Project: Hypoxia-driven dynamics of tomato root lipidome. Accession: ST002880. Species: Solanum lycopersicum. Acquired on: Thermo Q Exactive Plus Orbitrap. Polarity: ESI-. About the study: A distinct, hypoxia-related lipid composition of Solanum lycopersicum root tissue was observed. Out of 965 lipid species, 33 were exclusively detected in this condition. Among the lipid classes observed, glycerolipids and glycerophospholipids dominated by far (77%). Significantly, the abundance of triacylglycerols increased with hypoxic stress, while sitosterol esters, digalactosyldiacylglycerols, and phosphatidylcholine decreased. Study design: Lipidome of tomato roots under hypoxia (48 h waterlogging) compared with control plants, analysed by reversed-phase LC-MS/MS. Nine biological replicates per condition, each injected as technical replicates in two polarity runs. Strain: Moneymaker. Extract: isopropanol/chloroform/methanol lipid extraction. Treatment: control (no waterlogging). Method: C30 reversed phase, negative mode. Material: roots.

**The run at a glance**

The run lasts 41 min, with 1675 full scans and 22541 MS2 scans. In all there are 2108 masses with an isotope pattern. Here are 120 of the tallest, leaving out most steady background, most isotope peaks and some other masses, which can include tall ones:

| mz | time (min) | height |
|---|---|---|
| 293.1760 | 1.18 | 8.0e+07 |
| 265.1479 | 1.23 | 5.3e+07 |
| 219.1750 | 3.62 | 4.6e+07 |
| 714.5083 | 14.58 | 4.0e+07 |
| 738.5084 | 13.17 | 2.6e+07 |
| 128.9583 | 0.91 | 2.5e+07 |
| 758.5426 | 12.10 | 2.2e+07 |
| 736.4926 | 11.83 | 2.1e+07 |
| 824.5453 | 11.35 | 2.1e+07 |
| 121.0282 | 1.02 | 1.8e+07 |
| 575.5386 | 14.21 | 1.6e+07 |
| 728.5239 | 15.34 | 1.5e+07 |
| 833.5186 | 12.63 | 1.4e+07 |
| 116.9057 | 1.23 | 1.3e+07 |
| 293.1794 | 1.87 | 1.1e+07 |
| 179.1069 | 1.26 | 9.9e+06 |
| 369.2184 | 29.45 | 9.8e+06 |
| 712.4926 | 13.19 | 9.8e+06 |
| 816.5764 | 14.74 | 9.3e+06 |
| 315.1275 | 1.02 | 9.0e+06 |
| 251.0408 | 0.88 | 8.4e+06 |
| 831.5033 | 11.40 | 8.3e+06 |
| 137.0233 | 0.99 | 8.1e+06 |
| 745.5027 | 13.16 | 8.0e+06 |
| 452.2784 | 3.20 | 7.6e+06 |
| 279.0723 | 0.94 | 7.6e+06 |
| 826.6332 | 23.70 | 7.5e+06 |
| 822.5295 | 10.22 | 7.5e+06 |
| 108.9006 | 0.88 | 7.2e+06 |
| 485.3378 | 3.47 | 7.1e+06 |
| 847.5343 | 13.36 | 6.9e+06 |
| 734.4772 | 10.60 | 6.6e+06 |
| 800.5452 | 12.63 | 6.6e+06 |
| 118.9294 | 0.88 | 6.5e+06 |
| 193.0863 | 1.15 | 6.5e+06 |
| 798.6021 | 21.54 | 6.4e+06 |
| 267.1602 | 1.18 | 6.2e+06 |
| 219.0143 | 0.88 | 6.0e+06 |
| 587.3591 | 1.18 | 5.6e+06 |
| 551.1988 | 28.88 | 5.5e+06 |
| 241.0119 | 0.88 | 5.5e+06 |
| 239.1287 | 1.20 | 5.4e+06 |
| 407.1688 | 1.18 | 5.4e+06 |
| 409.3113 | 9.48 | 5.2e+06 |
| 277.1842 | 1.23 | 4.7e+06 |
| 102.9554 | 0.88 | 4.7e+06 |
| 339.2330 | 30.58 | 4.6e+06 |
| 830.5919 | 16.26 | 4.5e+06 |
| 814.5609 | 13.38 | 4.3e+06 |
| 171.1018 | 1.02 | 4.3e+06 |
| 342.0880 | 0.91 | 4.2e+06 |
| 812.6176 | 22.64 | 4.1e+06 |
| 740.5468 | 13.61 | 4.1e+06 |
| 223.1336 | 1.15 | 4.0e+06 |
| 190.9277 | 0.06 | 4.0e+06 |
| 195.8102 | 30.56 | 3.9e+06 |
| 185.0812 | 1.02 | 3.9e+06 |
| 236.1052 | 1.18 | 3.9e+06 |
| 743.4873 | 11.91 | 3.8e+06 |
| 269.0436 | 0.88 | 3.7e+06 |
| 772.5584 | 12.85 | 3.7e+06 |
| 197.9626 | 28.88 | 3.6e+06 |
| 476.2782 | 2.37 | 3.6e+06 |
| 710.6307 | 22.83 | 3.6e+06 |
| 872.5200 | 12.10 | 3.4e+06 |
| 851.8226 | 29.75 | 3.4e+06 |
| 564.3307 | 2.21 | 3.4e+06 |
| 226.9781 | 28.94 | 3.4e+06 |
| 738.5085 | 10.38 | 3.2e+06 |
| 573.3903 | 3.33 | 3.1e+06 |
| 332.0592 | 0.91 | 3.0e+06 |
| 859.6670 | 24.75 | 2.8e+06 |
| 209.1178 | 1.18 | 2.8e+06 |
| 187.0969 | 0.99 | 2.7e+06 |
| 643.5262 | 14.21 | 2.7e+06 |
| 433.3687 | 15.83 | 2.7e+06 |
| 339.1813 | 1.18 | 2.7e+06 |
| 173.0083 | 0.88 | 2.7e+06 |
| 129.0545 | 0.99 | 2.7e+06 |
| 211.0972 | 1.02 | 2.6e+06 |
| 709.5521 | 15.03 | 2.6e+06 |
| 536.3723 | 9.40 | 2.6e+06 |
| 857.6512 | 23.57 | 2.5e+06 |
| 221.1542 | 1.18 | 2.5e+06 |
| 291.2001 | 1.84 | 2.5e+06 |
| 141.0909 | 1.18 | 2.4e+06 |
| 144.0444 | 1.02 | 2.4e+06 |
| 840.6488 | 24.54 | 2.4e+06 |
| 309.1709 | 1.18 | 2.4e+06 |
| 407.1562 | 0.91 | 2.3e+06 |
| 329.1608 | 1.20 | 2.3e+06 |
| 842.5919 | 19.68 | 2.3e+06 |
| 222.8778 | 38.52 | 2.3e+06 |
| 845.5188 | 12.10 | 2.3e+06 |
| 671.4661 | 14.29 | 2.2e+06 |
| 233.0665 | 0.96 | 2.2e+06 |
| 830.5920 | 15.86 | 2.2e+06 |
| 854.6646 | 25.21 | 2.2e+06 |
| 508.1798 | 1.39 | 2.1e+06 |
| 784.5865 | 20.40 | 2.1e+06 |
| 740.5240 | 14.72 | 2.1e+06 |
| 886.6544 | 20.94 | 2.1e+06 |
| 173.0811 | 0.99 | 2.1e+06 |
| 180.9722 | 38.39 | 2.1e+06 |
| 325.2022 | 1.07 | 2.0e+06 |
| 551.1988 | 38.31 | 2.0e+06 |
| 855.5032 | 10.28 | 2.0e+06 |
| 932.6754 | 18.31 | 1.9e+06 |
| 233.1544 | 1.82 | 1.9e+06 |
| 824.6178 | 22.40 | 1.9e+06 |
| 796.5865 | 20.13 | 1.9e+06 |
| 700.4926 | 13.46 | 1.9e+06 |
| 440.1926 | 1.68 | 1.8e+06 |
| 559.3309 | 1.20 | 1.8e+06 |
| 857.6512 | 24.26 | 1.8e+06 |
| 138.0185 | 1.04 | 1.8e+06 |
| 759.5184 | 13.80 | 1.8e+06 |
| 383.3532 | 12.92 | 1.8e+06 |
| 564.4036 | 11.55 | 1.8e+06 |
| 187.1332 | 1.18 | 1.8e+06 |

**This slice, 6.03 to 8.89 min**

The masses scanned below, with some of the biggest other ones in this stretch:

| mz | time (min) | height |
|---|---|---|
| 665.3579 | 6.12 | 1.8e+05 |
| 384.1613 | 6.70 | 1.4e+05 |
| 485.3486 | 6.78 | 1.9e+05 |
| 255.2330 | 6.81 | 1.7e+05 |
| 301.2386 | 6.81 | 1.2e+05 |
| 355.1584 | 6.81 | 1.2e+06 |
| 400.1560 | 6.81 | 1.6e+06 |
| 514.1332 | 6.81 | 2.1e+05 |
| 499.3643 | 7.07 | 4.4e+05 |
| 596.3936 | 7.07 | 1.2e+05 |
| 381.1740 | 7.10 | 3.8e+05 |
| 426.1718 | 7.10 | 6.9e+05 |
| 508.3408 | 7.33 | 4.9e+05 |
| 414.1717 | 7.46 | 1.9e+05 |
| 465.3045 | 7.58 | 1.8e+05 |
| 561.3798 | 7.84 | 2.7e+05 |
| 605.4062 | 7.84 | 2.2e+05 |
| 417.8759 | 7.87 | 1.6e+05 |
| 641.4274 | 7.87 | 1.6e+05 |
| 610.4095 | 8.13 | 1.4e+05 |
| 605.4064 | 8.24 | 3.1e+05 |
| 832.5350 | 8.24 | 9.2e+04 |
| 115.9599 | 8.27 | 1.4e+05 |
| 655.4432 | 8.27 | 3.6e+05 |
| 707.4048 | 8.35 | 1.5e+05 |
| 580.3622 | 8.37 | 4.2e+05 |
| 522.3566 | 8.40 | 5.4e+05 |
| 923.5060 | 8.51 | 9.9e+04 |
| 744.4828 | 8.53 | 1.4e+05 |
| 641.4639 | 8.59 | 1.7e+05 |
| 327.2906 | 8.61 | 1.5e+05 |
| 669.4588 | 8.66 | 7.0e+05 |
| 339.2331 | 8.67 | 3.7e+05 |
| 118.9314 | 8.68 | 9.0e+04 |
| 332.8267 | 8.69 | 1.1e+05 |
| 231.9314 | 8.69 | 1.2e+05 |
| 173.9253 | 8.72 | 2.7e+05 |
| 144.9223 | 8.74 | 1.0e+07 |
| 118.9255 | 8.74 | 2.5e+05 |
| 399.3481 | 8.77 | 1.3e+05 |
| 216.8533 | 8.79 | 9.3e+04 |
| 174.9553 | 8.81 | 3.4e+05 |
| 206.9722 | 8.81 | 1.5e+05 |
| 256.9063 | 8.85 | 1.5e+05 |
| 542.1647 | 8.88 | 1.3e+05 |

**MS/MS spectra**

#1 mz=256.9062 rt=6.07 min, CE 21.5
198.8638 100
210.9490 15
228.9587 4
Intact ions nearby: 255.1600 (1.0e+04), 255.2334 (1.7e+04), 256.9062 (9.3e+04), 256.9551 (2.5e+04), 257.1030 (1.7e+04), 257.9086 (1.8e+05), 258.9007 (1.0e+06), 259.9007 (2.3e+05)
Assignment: Likely inorganic or metal-containing ion. This scan alone may not settle the call. Estimated probability 0.78.

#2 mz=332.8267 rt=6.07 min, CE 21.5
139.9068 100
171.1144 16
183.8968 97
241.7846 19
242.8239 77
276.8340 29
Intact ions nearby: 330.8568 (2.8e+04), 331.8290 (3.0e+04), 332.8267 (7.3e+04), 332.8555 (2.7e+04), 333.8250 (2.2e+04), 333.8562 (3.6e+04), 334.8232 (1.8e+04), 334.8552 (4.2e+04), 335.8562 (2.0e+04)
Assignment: Likely inorganic or metal-containing ion. Estimated probability 0.80.

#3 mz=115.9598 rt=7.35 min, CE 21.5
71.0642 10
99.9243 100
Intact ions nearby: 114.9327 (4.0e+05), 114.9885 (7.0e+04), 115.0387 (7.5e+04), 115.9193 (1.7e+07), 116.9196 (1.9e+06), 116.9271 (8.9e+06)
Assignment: Likely inorganic or metal-containing ion. This scan alone may not settle the call. Estimated probability 0.78. The spectrum may be mixed.

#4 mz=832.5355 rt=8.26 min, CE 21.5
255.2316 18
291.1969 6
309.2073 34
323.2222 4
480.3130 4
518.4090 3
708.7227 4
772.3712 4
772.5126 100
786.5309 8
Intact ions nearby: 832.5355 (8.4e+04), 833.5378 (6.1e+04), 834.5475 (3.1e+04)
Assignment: Composition C43H79NO12P-; not identified further. Estimated probability 0.99. Likely class: Glycerophospholipids.
Assigned peaks: 786.5309 C42H77NO10P- (loss of CH2O2); 772.5126 C41H75NO10P- (loss of C2H4O2); 309.2073 C18H29O4-; 291.1969 C18H27O3-

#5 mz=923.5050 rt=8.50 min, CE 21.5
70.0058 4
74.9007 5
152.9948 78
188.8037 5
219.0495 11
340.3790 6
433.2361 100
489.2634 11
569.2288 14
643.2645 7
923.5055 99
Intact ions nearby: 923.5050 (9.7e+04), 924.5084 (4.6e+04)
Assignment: [M-H]- of C45H82O15P2: DLCL 36:4, CCCCCC=CC=CCCCCCCCCC(=O)OCC(O)COP(=O)(O)OCC(O)COP(=O)(O)OCC(O)COC(=O)CCCCCCCCC=CC=CCCCCC, or an isomer much like it. Estimated probability 0.94. Likely class: Glycerophospholipids.
Assigned peaks: 923.5055 precursor; 643.2645 C27H49O13P2-; 569.2288 C24H43O11P2-; 433.2361 C21H38O7P-; 152.9948 C3H6O5P-
Structure candidates for C45H82O15P2 [M-H]-, most likely first: DLCL 36:4, CCCCCC=CC=CCCCCCCCCC(=O)OCC(O)COP(=O)(O)OCC(O)COP(=O)(O)OCC(O)COC(=O)CCCCCCCCC=CC=CCCCCC: 32%; something else: 68%

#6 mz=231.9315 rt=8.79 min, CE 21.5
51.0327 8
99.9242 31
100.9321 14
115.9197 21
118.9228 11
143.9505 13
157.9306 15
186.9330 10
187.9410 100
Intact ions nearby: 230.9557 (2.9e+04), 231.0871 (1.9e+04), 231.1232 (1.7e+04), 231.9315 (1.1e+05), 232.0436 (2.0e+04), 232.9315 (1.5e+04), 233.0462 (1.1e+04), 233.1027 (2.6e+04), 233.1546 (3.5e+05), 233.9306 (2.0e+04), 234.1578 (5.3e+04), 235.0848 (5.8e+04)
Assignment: Likely inorganic or metal-containing ion. Estimated probability 0.80.

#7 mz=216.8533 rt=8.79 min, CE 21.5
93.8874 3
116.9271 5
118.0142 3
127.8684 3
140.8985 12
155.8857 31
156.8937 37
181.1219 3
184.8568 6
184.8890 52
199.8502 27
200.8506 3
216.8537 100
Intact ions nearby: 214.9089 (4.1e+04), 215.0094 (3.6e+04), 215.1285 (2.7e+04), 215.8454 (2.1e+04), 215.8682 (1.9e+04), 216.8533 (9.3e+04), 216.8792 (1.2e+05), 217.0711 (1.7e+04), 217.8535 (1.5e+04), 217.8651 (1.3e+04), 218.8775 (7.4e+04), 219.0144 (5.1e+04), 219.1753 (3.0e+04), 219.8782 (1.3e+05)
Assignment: Likely inorganic or metal-containing ion. Estimated probability 0.80. The spectrum may be mixed.

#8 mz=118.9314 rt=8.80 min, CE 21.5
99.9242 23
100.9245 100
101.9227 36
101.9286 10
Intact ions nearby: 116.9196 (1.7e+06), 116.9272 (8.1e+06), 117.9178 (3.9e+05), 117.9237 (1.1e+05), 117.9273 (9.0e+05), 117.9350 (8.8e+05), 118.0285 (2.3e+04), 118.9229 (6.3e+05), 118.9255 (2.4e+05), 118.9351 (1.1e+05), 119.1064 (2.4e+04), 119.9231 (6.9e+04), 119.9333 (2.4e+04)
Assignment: Likely inorganic or metal-containing ion. Estimated probability 0.80. The spectrum may be mixed.

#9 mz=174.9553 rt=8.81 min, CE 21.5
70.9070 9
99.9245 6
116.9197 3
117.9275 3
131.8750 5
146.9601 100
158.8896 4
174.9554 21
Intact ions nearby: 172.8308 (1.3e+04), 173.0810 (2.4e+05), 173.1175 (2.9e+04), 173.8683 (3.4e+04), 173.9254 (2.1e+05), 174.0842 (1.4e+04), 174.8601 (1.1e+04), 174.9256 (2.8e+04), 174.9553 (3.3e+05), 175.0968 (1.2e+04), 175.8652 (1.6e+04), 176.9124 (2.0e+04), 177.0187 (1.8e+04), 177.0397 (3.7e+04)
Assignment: Likely inorganic or metal-containing ion. Estimated probability 0.80.

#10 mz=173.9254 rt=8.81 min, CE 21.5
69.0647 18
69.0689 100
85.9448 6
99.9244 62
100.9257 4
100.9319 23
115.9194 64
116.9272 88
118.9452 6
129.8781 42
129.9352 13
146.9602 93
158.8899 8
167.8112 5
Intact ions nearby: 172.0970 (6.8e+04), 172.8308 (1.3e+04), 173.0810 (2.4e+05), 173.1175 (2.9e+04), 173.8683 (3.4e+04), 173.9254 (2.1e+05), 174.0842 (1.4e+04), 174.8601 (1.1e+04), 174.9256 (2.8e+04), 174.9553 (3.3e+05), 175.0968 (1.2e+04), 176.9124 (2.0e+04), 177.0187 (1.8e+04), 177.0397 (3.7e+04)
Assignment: Likely inorganic or metal-containing ion. Estimated probability 0.80.

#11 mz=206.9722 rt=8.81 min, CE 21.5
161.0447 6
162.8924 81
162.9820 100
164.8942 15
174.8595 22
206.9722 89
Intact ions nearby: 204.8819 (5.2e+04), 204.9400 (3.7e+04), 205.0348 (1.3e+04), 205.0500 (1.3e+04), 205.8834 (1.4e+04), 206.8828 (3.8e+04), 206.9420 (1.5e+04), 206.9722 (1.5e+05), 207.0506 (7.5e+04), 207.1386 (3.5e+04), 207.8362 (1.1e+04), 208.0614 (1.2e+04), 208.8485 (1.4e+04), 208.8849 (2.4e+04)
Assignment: Likely inorganic or metal-containing ion. Estimated probability 0.80. The spectrum may be mixed.

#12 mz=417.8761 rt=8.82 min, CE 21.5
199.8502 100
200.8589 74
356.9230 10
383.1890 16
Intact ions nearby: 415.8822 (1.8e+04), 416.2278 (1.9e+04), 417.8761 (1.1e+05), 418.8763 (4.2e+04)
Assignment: Likely inorganic or metal-containing ion. Estimated probability 0.65.

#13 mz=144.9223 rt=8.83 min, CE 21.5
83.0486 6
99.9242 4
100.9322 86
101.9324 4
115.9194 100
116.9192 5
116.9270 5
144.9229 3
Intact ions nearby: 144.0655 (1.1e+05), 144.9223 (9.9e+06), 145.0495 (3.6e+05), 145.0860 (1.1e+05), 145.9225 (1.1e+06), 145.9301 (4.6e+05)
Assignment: Likely inorganic or metal-containing ion. Estimated probability 0.80.

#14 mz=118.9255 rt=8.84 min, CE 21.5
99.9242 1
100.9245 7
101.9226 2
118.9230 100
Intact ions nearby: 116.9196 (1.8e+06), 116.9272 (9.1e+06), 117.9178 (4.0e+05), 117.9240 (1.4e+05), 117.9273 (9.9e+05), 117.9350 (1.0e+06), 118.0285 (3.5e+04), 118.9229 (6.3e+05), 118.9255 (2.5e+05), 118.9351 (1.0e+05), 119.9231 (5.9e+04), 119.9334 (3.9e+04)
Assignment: Likely inorganic or metal-containing ion. Estimated probability 0.80.

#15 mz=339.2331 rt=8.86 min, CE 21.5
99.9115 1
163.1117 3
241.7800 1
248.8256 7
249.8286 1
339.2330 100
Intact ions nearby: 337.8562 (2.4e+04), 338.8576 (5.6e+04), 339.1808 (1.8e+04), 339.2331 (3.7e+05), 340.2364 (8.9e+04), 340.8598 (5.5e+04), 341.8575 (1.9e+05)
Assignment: Composition C23H31O2-; not identified further.

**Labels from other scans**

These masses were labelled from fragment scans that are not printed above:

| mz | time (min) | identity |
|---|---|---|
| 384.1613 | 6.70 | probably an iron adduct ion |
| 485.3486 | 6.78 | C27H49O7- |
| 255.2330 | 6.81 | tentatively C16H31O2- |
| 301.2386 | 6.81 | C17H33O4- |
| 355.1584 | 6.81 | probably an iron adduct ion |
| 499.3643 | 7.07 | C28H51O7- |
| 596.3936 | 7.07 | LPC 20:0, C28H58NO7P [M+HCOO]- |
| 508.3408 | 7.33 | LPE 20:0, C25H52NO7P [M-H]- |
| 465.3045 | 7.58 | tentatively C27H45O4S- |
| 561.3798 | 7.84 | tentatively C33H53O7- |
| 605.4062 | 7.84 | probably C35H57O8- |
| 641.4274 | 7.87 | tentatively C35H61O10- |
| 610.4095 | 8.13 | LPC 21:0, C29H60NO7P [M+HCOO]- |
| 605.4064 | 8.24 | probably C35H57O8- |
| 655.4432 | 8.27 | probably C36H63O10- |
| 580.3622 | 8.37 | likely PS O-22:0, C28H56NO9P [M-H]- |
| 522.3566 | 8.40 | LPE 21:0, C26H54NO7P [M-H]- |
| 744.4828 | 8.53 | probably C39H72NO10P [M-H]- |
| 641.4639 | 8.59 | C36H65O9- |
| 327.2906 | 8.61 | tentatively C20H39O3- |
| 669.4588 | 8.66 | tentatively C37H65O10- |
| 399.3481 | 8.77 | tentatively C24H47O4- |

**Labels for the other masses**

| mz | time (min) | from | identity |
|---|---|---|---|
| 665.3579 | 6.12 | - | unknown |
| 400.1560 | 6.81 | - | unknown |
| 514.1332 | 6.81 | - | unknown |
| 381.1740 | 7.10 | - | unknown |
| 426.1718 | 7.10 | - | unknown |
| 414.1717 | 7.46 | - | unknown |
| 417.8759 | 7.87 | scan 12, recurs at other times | probably an inorganic or metal-containing ion (perhaps background, or a peak's tail) |
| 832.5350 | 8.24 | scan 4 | C43H79NO12P- |
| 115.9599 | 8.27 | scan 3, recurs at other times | probably an inorganic or metal-containing ion (perhaps background, or a peak's tail) |
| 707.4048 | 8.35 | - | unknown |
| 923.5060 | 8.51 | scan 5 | DLCL 36:4 or an isomer, C45H82O15P2 [M-H]- |
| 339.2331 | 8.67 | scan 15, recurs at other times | probably C23H31O2- (perhaps background, or a peak's tail) |
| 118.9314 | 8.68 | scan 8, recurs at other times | probably an inorganic or metal-containing ion (perhaps background, or a peak's tail) |
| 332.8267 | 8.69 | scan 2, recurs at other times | probably an inorganic or metal-containing ion (perhaps background, or a peak's tail) |
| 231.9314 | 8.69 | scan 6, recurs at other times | probably an inorganic or metal-containing ion (perhaps background, or a peak's tail) |
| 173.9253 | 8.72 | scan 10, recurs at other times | probably an inorganic or metal-containing ion (perhaps background, or a peak's tail) |
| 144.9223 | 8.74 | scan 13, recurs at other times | probably an inorganic or metal-containing ion (perhaps background, or a peak's tail) |
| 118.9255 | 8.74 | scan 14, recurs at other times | probably an inorganic or metal-containing ion (perhaps background, or a peak's tail) |
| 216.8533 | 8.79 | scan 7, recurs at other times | probably an inorganic or metal-containing ion (perhaps background, or a peak's tail) |
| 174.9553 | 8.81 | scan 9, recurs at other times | probably an inorganic or metal-containing ion (perhaps background, or a peak's tail) |
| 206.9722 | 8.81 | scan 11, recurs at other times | probably an inorganic or metal-containing ion (perhaps background, or a peak's tail) |
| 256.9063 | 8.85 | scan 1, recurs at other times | probably an inorganic or metal-containing ion (perhaps background, or a peak's tail) |
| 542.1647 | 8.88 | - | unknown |